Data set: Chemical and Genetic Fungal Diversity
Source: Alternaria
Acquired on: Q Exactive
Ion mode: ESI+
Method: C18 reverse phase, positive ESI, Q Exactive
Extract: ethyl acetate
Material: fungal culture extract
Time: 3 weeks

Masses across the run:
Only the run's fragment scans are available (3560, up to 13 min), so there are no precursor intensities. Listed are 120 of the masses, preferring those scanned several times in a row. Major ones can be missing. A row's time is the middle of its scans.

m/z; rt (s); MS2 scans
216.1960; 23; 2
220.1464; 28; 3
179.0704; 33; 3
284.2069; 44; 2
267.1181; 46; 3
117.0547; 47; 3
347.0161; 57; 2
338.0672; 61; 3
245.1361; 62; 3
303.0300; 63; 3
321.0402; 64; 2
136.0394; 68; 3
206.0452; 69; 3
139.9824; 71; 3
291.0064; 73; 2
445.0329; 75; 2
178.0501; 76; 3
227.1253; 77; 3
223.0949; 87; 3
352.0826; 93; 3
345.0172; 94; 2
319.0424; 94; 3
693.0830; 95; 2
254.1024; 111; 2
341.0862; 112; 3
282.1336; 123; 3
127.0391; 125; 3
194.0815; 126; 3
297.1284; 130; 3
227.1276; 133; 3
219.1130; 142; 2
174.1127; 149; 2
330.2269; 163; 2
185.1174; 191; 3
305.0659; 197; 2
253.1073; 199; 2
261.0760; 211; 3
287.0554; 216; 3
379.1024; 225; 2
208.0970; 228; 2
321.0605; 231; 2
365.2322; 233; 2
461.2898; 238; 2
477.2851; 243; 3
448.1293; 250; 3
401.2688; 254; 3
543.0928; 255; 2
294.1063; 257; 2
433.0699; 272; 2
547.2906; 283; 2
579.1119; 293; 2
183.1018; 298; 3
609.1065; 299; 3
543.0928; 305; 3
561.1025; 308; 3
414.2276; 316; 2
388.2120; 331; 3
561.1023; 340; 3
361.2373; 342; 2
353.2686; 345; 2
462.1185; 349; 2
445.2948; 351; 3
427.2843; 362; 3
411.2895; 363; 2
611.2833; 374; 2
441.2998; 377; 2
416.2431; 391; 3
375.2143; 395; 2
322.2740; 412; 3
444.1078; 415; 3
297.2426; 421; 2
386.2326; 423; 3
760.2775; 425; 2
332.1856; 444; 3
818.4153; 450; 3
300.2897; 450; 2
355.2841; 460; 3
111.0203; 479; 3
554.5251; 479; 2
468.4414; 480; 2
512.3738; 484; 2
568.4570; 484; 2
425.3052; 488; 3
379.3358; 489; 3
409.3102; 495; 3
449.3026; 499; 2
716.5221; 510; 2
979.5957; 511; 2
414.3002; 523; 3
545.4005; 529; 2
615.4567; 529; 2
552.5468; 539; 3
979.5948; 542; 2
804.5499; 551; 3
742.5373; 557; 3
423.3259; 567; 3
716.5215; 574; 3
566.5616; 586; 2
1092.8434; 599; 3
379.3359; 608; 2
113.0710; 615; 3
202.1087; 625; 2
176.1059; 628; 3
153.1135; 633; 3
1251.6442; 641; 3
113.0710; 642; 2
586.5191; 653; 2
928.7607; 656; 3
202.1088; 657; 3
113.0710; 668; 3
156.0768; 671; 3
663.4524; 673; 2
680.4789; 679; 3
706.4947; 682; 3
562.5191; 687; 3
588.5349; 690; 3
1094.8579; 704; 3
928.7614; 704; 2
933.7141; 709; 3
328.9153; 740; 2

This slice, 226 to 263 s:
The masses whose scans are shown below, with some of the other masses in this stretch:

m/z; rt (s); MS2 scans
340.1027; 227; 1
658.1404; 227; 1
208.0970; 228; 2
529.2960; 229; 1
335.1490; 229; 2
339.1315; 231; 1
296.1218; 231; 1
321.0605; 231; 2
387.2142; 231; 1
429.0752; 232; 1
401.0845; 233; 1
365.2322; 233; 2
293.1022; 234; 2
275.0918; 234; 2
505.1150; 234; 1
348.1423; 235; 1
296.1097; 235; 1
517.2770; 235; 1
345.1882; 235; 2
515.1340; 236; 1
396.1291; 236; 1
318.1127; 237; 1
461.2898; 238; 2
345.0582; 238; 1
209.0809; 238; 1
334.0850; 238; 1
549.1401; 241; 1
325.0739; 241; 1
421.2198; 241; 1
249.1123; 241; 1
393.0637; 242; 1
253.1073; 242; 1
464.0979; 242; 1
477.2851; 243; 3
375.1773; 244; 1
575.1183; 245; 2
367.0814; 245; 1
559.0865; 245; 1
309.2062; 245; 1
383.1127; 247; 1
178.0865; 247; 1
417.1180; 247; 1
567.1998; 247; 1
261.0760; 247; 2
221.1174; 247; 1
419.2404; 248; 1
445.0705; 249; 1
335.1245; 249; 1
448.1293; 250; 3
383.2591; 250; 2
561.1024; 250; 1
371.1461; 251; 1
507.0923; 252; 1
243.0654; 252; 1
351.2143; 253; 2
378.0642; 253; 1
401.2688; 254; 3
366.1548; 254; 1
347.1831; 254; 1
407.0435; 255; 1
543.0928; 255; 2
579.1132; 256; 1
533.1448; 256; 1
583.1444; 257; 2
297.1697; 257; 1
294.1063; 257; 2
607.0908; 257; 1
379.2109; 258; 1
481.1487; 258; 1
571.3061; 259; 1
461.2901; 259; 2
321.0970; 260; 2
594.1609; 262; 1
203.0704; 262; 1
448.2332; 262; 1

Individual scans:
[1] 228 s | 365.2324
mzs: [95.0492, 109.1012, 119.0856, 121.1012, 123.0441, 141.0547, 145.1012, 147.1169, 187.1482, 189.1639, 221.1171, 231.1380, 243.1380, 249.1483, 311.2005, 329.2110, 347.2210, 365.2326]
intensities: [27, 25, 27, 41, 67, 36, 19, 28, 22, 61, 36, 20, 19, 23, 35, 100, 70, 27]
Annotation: Composition C21H33O5+; not identified further.
Assigned peaks: 95.0492 = C6H7O+; 109.1012 = C8H13+; 119.0856 = C9H11+; 121.1012 = C9H13+; 123.0441 = C7H7O2+; 141.0547 = C7H9O3+; 145.1012 = C11H13+; 147.1169 = C11H15+; 187.1482 = C14H19+; 189.1639 = C14H21+; 221.1171 = C13H17O3+; 231.1380 = C15H19O2+; 249.1483 = C15H21O3+; 311.2005 = C21H27O2+ loss of 3 H2O; 329.2110 = C21H29O3+ loss of 2 H2O; 347.2210 = C21H31O4+ loss of H2O; 365.2326 = C21H33O5+ precursor

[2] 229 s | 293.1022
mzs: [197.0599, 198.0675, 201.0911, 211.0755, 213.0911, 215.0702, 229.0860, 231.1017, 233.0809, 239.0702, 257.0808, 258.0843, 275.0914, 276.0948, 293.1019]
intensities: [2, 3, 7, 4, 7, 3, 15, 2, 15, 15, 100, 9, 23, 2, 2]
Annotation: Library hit: Altenuene; C15H16O6; [M+H]+; COc1cc(O)c2c(c1)C1=CC(O)C(O)CC1(C)OC2=O. (Benzopyrans).
Assigned peaks: 197.0599 = C13H9O2+; 201.0911 = C13H13O2+ loss of C2H4O4; 211.0755 = C14H11O2+; 213.0911 = C14H13O2+ loss of CH4O4; 215.0702 = C13H11O3+ loss of C2H6O3; 229.0860 = C14H13O3+ loss of CH2O2 + H2O; 231.1017 = C14H15O3+ loss of CH2O3; 239.0702 = C15H11O3+ loss of 3 H2O; 257.0808 = C15H13O4+ loss of 2 H2O; 275.0914 = C15H15O5+ loss of H2O; 293.1019 = C15H17O6+ precursor

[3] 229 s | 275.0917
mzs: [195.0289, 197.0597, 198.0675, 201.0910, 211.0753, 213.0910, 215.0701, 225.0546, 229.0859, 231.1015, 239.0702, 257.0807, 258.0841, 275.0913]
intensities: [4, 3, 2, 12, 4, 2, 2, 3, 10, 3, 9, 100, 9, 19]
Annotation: Composition C15H15O5+; not identified further. Class: Benzopyrans.
Assigned peaks: 201.0910 = C13H13O2+ loss of C2H2O3; 229.0859 = C14H13O3+ loss of CH2O2; 239.0702 = C15H11O3+ loss of 2 H2O; 257.0807 = C15H13O4+ loss of H2O; 275.0913 = C15H15O5+ precursor

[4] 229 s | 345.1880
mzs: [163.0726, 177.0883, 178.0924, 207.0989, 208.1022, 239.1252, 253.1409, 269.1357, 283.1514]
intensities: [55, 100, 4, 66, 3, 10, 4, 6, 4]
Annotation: Ion formula probably C15H30NaO7+. Another ion of the same compound would help confirm this.
Assigned peaks: 239.1252 = C11H20NaO4+; 269.1357 = C12H22NaO5+ loss of C3H8O2

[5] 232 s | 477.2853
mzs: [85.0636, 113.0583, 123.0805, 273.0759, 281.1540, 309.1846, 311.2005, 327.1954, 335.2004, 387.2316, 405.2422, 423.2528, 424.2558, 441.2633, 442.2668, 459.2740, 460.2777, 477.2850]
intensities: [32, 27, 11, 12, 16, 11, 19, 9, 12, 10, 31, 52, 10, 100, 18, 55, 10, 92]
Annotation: Composition C27H41O7+; not identified further.
Assigned peaks: 123.0805 = C8H11O+; 311.2005 = C21H27O2+; 327.1954 = C21H27O3+; 387.2316 = C27H31O2+; 405.2422 = C27H33O3+; 423.2528 = C27H35O4+ loss of 3 H2O; 441.2633 = C27H37O5+ loss of 2 H2O; 459.2740 = C27H39O6+ loss of H2O; 477.2850 = C27H41O7+ precursor

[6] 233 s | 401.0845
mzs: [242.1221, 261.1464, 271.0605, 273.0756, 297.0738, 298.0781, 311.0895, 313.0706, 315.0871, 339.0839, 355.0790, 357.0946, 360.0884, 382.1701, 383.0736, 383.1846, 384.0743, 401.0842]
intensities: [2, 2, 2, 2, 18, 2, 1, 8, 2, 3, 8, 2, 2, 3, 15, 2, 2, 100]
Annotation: C18H18NaO9+; most likely C18H18O9 as [M+Na]+. No structure assigned.
Assigned peaks: 271.0605 = C15H11O5+; 273.0756 = C15H13O5+; 297.0738 = C15H14NaO5+; 311.0895 = C16H16NaO5+ loss of C2H2O4; 313.0706 = C17H13O6+; 315.0871 = C17H15O6+ loss of CH3NaO3; 339.0839 = C17H16NaO6+ loss of CH2O3; 355.0790 = C17H16NaO7+ loss of CH2O2; 357.0946 = C17H18NaO7+ loss of CO2; 383.0736 = C18H16NaO8+ loss of H2O; 401.0842 = C18H18NaO9+ precursor

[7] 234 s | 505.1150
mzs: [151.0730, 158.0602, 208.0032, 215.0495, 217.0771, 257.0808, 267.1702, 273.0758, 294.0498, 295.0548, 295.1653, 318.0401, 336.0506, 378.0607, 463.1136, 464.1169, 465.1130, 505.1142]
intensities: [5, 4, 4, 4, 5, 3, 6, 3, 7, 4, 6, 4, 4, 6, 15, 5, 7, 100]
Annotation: Not annotated.

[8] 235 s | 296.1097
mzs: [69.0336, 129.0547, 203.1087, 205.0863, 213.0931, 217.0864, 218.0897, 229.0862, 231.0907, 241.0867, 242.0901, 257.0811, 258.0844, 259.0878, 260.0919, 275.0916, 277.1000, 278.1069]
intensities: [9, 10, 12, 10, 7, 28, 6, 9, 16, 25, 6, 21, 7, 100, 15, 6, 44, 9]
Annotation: Low-mass fragments fit 129.0547 C6H9O3+, 69.0336 C4H5O+.

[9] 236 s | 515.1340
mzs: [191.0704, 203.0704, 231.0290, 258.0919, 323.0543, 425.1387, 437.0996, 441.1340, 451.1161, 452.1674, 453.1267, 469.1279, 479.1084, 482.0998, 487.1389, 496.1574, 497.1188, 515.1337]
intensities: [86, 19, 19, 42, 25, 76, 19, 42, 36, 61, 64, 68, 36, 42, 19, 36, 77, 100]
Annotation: Ion formula probably C29H23O9+.
Assigned peaks: 191.0704 = C11H11O3+; 203.0704 = C12H11O3+; 231.0290 = C12H7O5+; 323.0543 = C18H11O6+; 425.1387 = C27H21O5+ loss of C2H2O4; 441.1340 = C27H21O6+ loss of C2H2O3; 469.1279 = C28H21O7+ loss of CH2O2; 482.0998 = C28H18O8+•; 487.1389 = C28H23O8+ loss of CO; 515.1337 = C29H23O9+ precursor

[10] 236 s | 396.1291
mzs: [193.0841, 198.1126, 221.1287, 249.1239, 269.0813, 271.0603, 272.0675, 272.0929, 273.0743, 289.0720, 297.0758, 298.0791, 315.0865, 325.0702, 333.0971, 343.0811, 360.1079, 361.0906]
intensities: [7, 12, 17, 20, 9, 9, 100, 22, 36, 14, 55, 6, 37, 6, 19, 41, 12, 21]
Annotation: Comes out with scan 6, and together they fit one molecule, C18H18O9, as [M+Na]+ there and [M+NH4]+ here. So this ion is probably C18H22NO9+.
Assigned peaks: 198.1126 = C10H16NO3+; 269.0813 = C16H13O4+; 271.0603 = C15H11O5+; 272.0675 = C15H12O5+•; 272.0929 = C15H14NO4+; 297.0758 = C17H13O5+; 315.0865 = C17H15O6+; 325.0702 = C18H13O6+; 333.0971 = C17H17O7+ loss of CH5NO2; 343.0811 = C18H15O7+ loss of 2 H2O + NH3; 360.1079 = C18H18NO7+ loss of 2 H2O

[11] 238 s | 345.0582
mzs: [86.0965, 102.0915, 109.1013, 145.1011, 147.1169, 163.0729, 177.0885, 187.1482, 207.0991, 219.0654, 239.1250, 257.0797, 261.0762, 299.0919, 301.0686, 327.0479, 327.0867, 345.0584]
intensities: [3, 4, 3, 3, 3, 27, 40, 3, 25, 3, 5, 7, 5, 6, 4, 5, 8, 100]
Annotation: C15H14NaO8+; most likely C15H14O8 as [M+Na]+. No structure assigned.

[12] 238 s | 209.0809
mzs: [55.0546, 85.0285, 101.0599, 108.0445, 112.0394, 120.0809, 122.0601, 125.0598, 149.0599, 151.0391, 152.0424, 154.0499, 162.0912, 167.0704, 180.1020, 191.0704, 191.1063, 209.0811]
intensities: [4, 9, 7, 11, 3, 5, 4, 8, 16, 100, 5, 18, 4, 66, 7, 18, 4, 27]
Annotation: Composition C11H13O4+; not identified further.
Assigned peaks: 85.0285 = C4H5O2+; 101.0599 = C5H9O2+; 125.0598 = C7H9O2+ loss of C4H4O2; 149.0599 = C9H9O2+ loss of C2H4O2; 151.0391 = C8H7O3+ loss of C3H6O; 167.0704 = C9H11O3+ loss of C2H2O; 191.0704 = C11H11O3+ loss of H2O; 209.0811 = C11H13O4+ precursor

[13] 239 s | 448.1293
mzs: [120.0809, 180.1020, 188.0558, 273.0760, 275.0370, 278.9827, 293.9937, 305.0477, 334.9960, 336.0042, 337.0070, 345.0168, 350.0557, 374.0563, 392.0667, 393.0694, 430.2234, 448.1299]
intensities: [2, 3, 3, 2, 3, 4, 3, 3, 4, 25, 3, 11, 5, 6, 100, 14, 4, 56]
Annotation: Reads as metal adduct ion.

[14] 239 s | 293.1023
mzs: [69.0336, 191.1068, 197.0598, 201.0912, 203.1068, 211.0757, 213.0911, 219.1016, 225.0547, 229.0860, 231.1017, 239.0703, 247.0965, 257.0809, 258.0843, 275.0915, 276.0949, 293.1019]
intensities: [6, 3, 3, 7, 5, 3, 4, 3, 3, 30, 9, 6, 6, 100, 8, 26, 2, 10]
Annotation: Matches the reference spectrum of Altenuene. Formula C15H16O6, ion [M+H]+, structure c1c(OC)cc2c(c1O)C(=O)OC1(C)CC(O)C(O)C=C21. Belongs to Organoheterocyclic compounds / Benzopyrans.
Assigned peaks: 191.1068 = C12H15O2+; 197.0598 = C13H9O2+; 201.0912 = C13H13O2+ loss of C2H4O4; 203.1068 = C13H15O2+ loss of C2H2O4; 211.0757 = C14H11O2+; 213.0911 = C14H13O2+ loss of CH4O4; 219.1016 = C13H15O3+ loss of C2H2O3; 225.0547 = C14H9O3+; 229.0860 = C14H13O3+ loss of CH2O2 + H2O; 231.1017 = C14H15O3+ loss of CH2O3; 239.0703 = C15H11O3+ loss of 3 H2O; 247.0965 = C14H15O4+ loss of CH2O2; 257.0809 = C15H13O4+ loss of 2 H2O; 275.0915 = C15H15O5+ loss of H2O; 293.1019 = C15H17O6+ precursor

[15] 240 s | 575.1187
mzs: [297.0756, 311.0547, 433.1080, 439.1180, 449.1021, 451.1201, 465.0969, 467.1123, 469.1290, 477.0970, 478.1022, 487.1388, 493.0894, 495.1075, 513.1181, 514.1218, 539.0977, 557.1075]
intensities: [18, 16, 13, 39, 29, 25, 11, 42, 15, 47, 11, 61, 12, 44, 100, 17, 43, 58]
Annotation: C30H23O12+; most likely C30H22O12 as [M+H]+. No structure assigned.
Assigned peaks: 297.0756 = C17H13O5+; 311.0547 = C17H11O6+; 433.1080 = C28H17O5+; 439.1180 = C27H19O6+; 449.1021 = C28H17O6+; 465.0969 = C28H17O7+; 467.1123 = C28H19O7+; 469.1290 = C28H21O7+; 477.0970 = C29H17O7+; 487.1388 = C28H23O8+ loss of C2O4; 495.1075 = C29H19O8+ loss of CH4O4; 513.1181 = C29H21O9+ loss of CH2O3; 539.0977 = C30H19O10+ loss of 2 H2O; 557.1075 = C30H21O11+ loss of H2O

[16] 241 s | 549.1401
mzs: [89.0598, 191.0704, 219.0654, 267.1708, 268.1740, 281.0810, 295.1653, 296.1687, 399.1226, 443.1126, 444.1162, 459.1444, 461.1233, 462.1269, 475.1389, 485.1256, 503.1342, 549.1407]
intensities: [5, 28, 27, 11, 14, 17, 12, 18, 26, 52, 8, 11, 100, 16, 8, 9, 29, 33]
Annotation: C29H25O11+; most likely C29H24O11 as [M+H]+. No structure assigned.
Assigned peaks: 89.0598 = C4H9O2+; 191.0704 = C11H11O3+; 219.0654 = C12H11O4+; 281.0810 = C17H13O4+; 399.1226 = C25H19O5+; 443.1126 = C26H19O7+; 459.1444 = C27H23O7+ loss of C2H2O4; 461.1233 = C26H21O8+ loss of C3H4O3; 475.1389 = C27H23O8+ loss of C2H2O3; 503.1342 = C28H23O9+ loss of CH2O2; 549.1407 = C29H25O11+ precursor

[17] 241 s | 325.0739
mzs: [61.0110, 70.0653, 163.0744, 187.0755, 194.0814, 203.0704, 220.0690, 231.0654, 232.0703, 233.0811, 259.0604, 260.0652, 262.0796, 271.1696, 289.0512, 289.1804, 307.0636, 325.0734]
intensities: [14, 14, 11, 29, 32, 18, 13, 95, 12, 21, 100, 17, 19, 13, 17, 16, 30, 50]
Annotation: Precursor loses H2O to 307.0636. Low-mass fragments fit 70.0653 C4H8N+.

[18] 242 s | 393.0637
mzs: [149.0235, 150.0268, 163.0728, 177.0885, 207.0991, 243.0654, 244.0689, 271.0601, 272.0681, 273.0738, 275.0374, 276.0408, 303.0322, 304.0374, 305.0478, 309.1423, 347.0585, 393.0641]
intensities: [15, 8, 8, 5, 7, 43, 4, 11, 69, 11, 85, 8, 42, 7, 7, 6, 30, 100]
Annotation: C18H17O8S+; most likely C18H16O8S as [M+H]+. No structure assigned.
Assigned peaks: 149.0235 = C8H5O3+; 243.0654 = C14H11O4+; 271.0601 = C15H11O5+; 272.0681 = C15H12O5+•; 275.0374 = C14H11O4S+; 303.0322 = C15H11O5S+ loss of C3H6O3; 305.0478 = C15H13O5S+ loss of C3H4O3; 347.0585 = C17H15O6S+ loss of CH2O2; 393.0641 = C18H17O8S+ precursor

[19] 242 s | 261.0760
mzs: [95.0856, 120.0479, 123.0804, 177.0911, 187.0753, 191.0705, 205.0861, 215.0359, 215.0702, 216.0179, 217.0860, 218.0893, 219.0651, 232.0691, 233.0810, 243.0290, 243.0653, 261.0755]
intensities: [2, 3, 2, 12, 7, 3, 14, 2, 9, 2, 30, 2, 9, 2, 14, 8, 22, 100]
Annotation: C14H13O5+; most likely C14H12O5 as [M+H]+. No structure assigned.
Structure candidates, most likely first: 18% 1-deoxyrubralactone, COc1cc(O)c2c(=O)oc3c(c2c1)C(C)CC3=O as [M+H]+; 7% Alternarienonic acid, COc1cc(O)c(C(=O)O)c(C2=C(C)CC(O)C2=O)c1 as [M+H-H2O]+; 75% other
Assigned peaks: 177.0911 = C11H13O2+ loss of C3O3; 187.0753 = C12H11O2+ loss of C2H2O3; 191.0705 = C11H11O3+ loss of C3H2O2; 205.0861 = C12H13O3+ loss of C2O2; 215.0702 = C13H11O3+ loss of CH2O2; 217.0860 = C13H13O3+ loss of CO2; 219.0651 = C12H11O4+ loss of C2H2O; 233.0810 = C13H13O4+ loss of CO; 243.0653 = C14H11O4+ loss of H2O; 261.0755 = C14H13O5+ precursor

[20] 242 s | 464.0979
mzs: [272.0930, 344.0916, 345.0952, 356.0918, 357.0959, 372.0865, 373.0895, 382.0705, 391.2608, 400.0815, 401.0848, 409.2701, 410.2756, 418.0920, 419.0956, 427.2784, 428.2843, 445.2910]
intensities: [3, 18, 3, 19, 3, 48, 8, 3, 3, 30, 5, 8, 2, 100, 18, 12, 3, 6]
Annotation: C24H18NO9+; most likely C24H17NO9 as [M+H]+. No structure assigned.
Assigned peaks: 344.0916 = C21H14NO4+; 356.0918 = C22H14NO4+; 372.0865 = C22H14NO5+ loss of C2H4O4; 400.0815 = C23H14NO6+ loss of CH2O2 + H2O; 418.0920 = C23H16NO7+ loss of CH2O2

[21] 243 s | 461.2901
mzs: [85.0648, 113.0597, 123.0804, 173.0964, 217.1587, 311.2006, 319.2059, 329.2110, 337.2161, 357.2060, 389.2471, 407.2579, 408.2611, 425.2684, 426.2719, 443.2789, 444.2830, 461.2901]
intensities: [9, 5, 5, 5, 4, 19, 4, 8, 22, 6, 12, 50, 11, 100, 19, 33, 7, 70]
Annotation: C27H41O6+; most likely C27H40O6 as [M+H]+. No structure assigned. Class: Steroids and steroid derivatives.
Assigned peaks: 85.0648 = C5H9O+; 113.0597 = C6H9O2+; 123.0804 = C8H11O+; 173.0964 = C12H13O+; 217.1587 = C15H21O+; 311.2006 = C21H27O2+; 329.2110 = C21H29O3+; 357.2060 = C22H29O4+; 389.2471 = C27H33O2+; 407.2579 = C27H35O3+ loss of 3 H2O; 425.2684 = C27H37O4+ loss of 2 H2O; 443.2789 = C27H39O5+ loss of H2O; 461.2901 = C27H41O6+ precursor

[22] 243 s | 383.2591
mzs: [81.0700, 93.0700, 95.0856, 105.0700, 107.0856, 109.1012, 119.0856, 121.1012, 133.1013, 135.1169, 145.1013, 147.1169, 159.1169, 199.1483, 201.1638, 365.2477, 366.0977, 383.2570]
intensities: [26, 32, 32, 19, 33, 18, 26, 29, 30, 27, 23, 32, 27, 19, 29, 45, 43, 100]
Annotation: Precursor loses H2O to 365.2477. Low-mass fragments fit 159.1169 C12H15+, 147.1169 C11H15+, 145.1013 C11H13+, 135.1169 C10H15+, 133.1013 C10H13+, 121.1012 C9H13+, 119.0856 C9H11+, 109.1012 C8H13+, 107.0856 C8H11+, 105.0700 C8H9+, 95.0856 C7H11+, 93.0700 C7H9+, 81.0700 C6H9+.

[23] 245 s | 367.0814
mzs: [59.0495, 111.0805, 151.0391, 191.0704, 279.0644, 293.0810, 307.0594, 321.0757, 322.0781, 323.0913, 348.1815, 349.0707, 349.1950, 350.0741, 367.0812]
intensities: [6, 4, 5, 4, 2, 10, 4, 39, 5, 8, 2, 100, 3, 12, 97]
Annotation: Composition C20H15O7+; not identified further.
Assigned peaks: 151.0391 = C8H7O3+; 293.0810 = C18H13O4+ loss of C2H2O3; 321.0757 = C19H13O5+ loss of CH2O2; 323.0913 = C19H15O5+ loss of CO2; 349.0707 = C20H13O6+ loss of H2O; 367.0812 = C20H15O7+ precursor

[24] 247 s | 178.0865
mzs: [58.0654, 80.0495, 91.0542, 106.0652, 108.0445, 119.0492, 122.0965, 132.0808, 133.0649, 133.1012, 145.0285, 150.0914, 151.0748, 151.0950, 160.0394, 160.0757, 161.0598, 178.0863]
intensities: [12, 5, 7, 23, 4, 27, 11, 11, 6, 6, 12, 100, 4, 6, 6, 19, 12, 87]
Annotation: Composition C10H12NO2+; not identified further. Possibly formed in the source.
Assigned peaks: 58.0654 = C3H8N+; 80.0495 = C5H6N+ loss of C5H6O2; 91.0542 = C7H7+ loss of C3H5NO2; 106.0652 = C7H8N+ loss of C3H4O2; 108.0445 = C6H6NO+ loss of C4H6O; 119.0492 = C8H7O+ loss of C2H5NO; 122.0965 = C8H12N+ loss of C2O2; 132.0808 = C9H10N+ loss of CH2O2; 133.0649 = C9H9O+ loss of CH3NO; 150.0914 = C9H12NO+ loss of CO; 151.0748 = C9H11O2+ loss of HCN; 160.0757 = C10H10NO+ loss of H2O; 161.0598 = C10H9O2+ loss of NH3; 178.0863 = C10H12NO2+ precursor

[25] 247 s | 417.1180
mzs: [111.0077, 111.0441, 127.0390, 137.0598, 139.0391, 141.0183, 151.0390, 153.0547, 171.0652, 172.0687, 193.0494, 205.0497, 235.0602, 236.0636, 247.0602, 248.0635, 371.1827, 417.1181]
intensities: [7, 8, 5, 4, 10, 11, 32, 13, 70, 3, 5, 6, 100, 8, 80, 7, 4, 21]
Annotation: C21H21O9+; most likely C21H20O9 as [M+H]+. No structure assigned.
Assigned peaks: 111.0077 = C5H3O3+; 111.0441 = C6H7O2+; 127.0390 = C6H7O3+; 137.0598 = C8H9O2+; 139.0391 = C7H7O3+; 141.0183 = C6H5O4+; 151.0390 = C8H7O3+; 153.0547 = C8H9O3+; 171.0652 = C8H11O4+; 193.0494 = C10H9O4+; 205.0497 = C11H9O4+; 235.0602 = C12H11O5+; 247.0602 = C13H11O5+; 417.1181 = C21H21O9+ precursor

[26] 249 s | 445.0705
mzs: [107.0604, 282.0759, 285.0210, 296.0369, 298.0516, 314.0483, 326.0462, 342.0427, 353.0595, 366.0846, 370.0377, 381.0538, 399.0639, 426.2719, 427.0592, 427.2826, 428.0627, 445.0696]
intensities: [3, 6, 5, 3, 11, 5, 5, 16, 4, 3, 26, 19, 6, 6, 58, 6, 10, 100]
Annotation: Ion formula probably C20H17N2O8S+.
Assigned peaks: 107.0604 = C6H7N2+; 282.0759 = C16H12NO4+; 285.0210 = C15H9O4S+; 296.0369 = C16H10NO3S+; 314.0483 = C16H12NO4S+; 342.0427 = C17H12NO5S+; 353.0595 = C18H13N2O4S+ loss of C2H4O4; 370.0377 = C18H12NO6S+ loss of C2H5NO2; 381.0538 = C19H13N2O5S+ loss of CH2O2 + H2O; 399.0639 = C19H15N2O6S+ loss of CH2O2; 427.0592 = C20H15N2O7S+ loss of H2O; 445.0696 = C20H17N2O8S+ precursor

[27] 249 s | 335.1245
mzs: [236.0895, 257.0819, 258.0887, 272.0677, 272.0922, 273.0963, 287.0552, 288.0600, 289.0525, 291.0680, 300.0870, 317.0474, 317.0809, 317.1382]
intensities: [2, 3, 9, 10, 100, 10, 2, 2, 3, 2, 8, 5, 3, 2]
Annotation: Candidate ion formulas, none certain: C16H19N2O6+, score 0.69. Top candidate: [M+H]+ of C16H18N2O6. If C16H19N2O6+: fragments: 300.0870 C16H14NO5+, 272.0922 C15H14NO4+.

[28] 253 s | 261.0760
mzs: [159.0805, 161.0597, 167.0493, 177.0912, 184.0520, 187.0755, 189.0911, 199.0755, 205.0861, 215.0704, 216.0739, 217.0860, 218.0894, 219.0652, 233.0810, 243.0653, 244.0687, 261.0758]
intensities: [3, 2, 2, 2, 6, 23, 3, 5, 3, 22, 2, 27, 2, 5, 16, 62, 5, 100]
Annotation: Composition C14H13O5+; not identified further.
Assigned peaks: 159.0805 = C11H11O+; 187.0755 = C12H11O2+ loss of C2H2O3; 189.0911 = C12H13O2+ loss of C2O3; 199.0755 = C13H11O2+ loss of CH2O3; 205.0861 = C12H13O3+ loss of C2O2; 215.0704 = C13H11O3+ loss of CH2O2; 217.0860 = C13H13O3+ loss of CO2; 219.0652 = C12H11O4+ loss of C2H2O; 233.0810 = C13H13O4+ loss of CO; 243.0653 = C14H11O4+ loss of H2O; 261.0758 = C14H13O5+ precursor

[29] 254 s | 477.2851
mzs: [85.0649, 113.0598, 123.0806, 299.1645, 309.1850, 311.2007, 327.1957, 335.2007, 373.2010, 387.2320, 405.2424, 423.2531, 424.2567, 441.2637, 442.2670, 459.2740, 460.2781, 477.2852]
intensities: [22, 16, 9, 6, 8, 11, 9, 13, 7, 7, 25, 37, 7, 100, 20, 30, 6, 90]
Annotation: Composition C27H41O7+; not identified further.
Assigned peaks: 85.0649 = C5H9O+; 113.0598 = C6H9O2+; 123.0806 = C8H11O+; 299.1645 = C19H23O3+; 311.2007 = C21H27O2+; 327.1957 = C21H27O3+; 373.2010 = C22H29O5+; 387.2320 = C27H31O2+; 405.2424 = C27H33O3+; 423.2531 = C27H35O4+ loss of 3 H2O; 441.2637 = C27H37O5+ loss of 2 H2O; 459.2740 = C27H39O6+ loss of H2O; 477.2852 = C27H41O7+ precursor

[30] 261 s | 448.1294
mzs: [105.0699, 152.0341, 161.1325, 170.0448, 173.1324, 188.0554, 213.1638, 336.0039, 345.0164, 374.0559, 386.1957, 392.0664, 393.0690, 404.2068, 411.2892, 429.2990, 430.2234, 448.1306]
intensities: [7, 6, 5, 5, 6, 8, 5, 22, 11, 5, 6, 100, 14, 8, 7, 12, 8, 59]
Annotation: Precursor loses C4H8 to 392.0664. Low-mass fragments fit 173.1324 C13H17+, 105.0699 C8H9+.

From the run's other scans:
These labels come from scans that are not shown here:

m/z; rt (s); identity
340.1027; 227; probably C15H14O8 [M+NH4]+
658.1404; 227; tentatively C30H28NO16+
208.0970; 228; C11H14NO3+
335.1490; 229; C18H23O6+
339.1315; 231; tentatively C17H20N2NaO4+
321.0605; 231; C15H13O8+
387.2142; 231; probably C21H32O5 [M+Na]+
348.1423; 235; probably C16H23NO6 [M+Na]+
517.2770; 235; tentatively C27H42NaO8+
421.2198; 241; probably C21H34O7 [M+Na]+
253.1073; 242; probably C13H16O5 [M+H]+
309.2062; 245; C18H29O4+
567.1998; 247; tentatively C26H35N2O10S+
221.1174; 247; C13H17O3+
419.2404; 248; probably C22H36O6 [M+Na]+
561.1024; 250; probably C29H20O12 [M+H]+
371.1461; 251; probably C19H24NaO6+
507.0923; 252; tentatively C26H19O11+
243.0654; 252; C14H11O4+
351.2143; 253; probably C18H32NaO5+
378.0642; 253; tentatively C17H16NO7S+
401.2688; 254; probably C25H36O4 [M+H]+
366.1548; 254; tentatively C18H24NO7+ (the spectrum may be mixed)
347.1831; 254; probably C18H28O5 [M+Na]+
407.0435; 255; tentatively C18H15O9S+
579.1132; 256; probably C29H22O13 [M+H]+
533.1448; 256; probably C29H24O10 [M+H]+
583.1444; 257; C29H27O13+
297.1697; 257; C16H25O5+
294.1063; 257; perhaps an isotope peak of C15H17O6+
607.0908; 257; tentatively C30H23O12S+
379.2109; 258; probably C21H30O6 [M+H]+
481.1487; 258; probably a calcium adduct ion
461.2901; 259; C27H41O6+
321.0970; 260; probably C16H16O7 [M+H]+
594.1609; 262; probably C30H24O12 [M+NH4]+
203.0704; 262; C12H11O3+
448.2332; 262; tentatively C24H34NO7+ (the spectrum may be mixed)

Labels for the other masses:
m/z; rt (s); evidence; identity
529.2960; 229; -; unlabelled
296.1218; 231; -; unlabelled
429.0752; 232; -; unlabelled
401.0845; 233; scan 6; probably C18H18O9 [M+Na]+
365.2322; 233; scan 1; C21H33O5+
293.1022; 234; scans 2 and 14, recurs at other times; putatively Altenuene, C15H16O6 [M+H]+ (perhaps background, or a peak's tail)
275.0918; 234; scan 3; C15H15O5+
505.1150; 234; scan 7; unlabelled
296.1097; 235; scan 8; unlabelled
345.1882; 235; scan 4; tentatively C15H30NaO7+
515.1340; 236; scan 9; tentatively C29H23O9+
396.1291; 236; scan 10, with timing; probably [M+NH4]+ of the molecule that gives 401.0845 (C18H18O9)
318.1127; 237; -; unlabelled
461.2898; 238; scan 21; probably C27H40O6 [M+H]+
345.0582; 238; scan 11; probably C15H14O8 [M+Na]+
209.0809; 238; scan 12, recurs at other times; C11H13O4+ (perhaps background, or a peak's tail)
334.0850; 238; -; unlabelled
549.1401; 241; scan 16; probably C29H24O11 [M+H]+
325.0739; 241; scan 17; unlabelled
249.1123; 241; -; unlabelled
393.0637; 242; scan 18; probably C18H16O8S [M+H]+
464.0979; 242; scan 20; probably C24H17NO9 [M+H]+
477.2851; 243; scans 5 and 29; C27H41O7+
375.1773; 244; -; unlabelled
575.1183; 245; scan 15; probably C30H22O12 [M+H]+
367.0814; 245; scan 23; C20H15O7+
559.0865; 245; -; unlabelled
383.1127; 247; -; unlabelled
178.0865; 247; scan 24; C10H12NO2+
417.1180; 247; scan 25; probably C21H20O9 [M+H]+
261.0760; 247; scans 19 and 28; probably C14H12O5 [M+H]+
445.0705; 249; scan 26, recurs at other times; tentatively C20H17N2O8S+ (perhaps background, or a peak's tail)
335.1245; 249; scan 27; unlabelled
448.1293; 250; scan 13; probably a metal adduct ion
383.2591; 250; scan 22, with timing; probably [M+H-H2O]+ of the molecule that gives 401.2688 (C25H36O4)
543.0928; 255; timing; probably [M+H-H2O]+ of the molecule that gives 561.1024 (C29H20O12)
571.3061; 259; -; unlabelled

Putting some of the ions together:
- At 233 s, 2 masses probably come from one molecule, C18H18O9: 401.0845 [M+Na]+ and 396.1291 [M+NH4]+.
- At 250 s, 2 masses probably come from one molecule, C29H20O12: 561.1024 [M+H]+ and 543.0928 [M+H-H2O]+.
- At 254 s, 2 masses probably come from one molecule, C25H36O4: 401.2688 [M+H]+ and 383.2591 [M+H-H2O]+.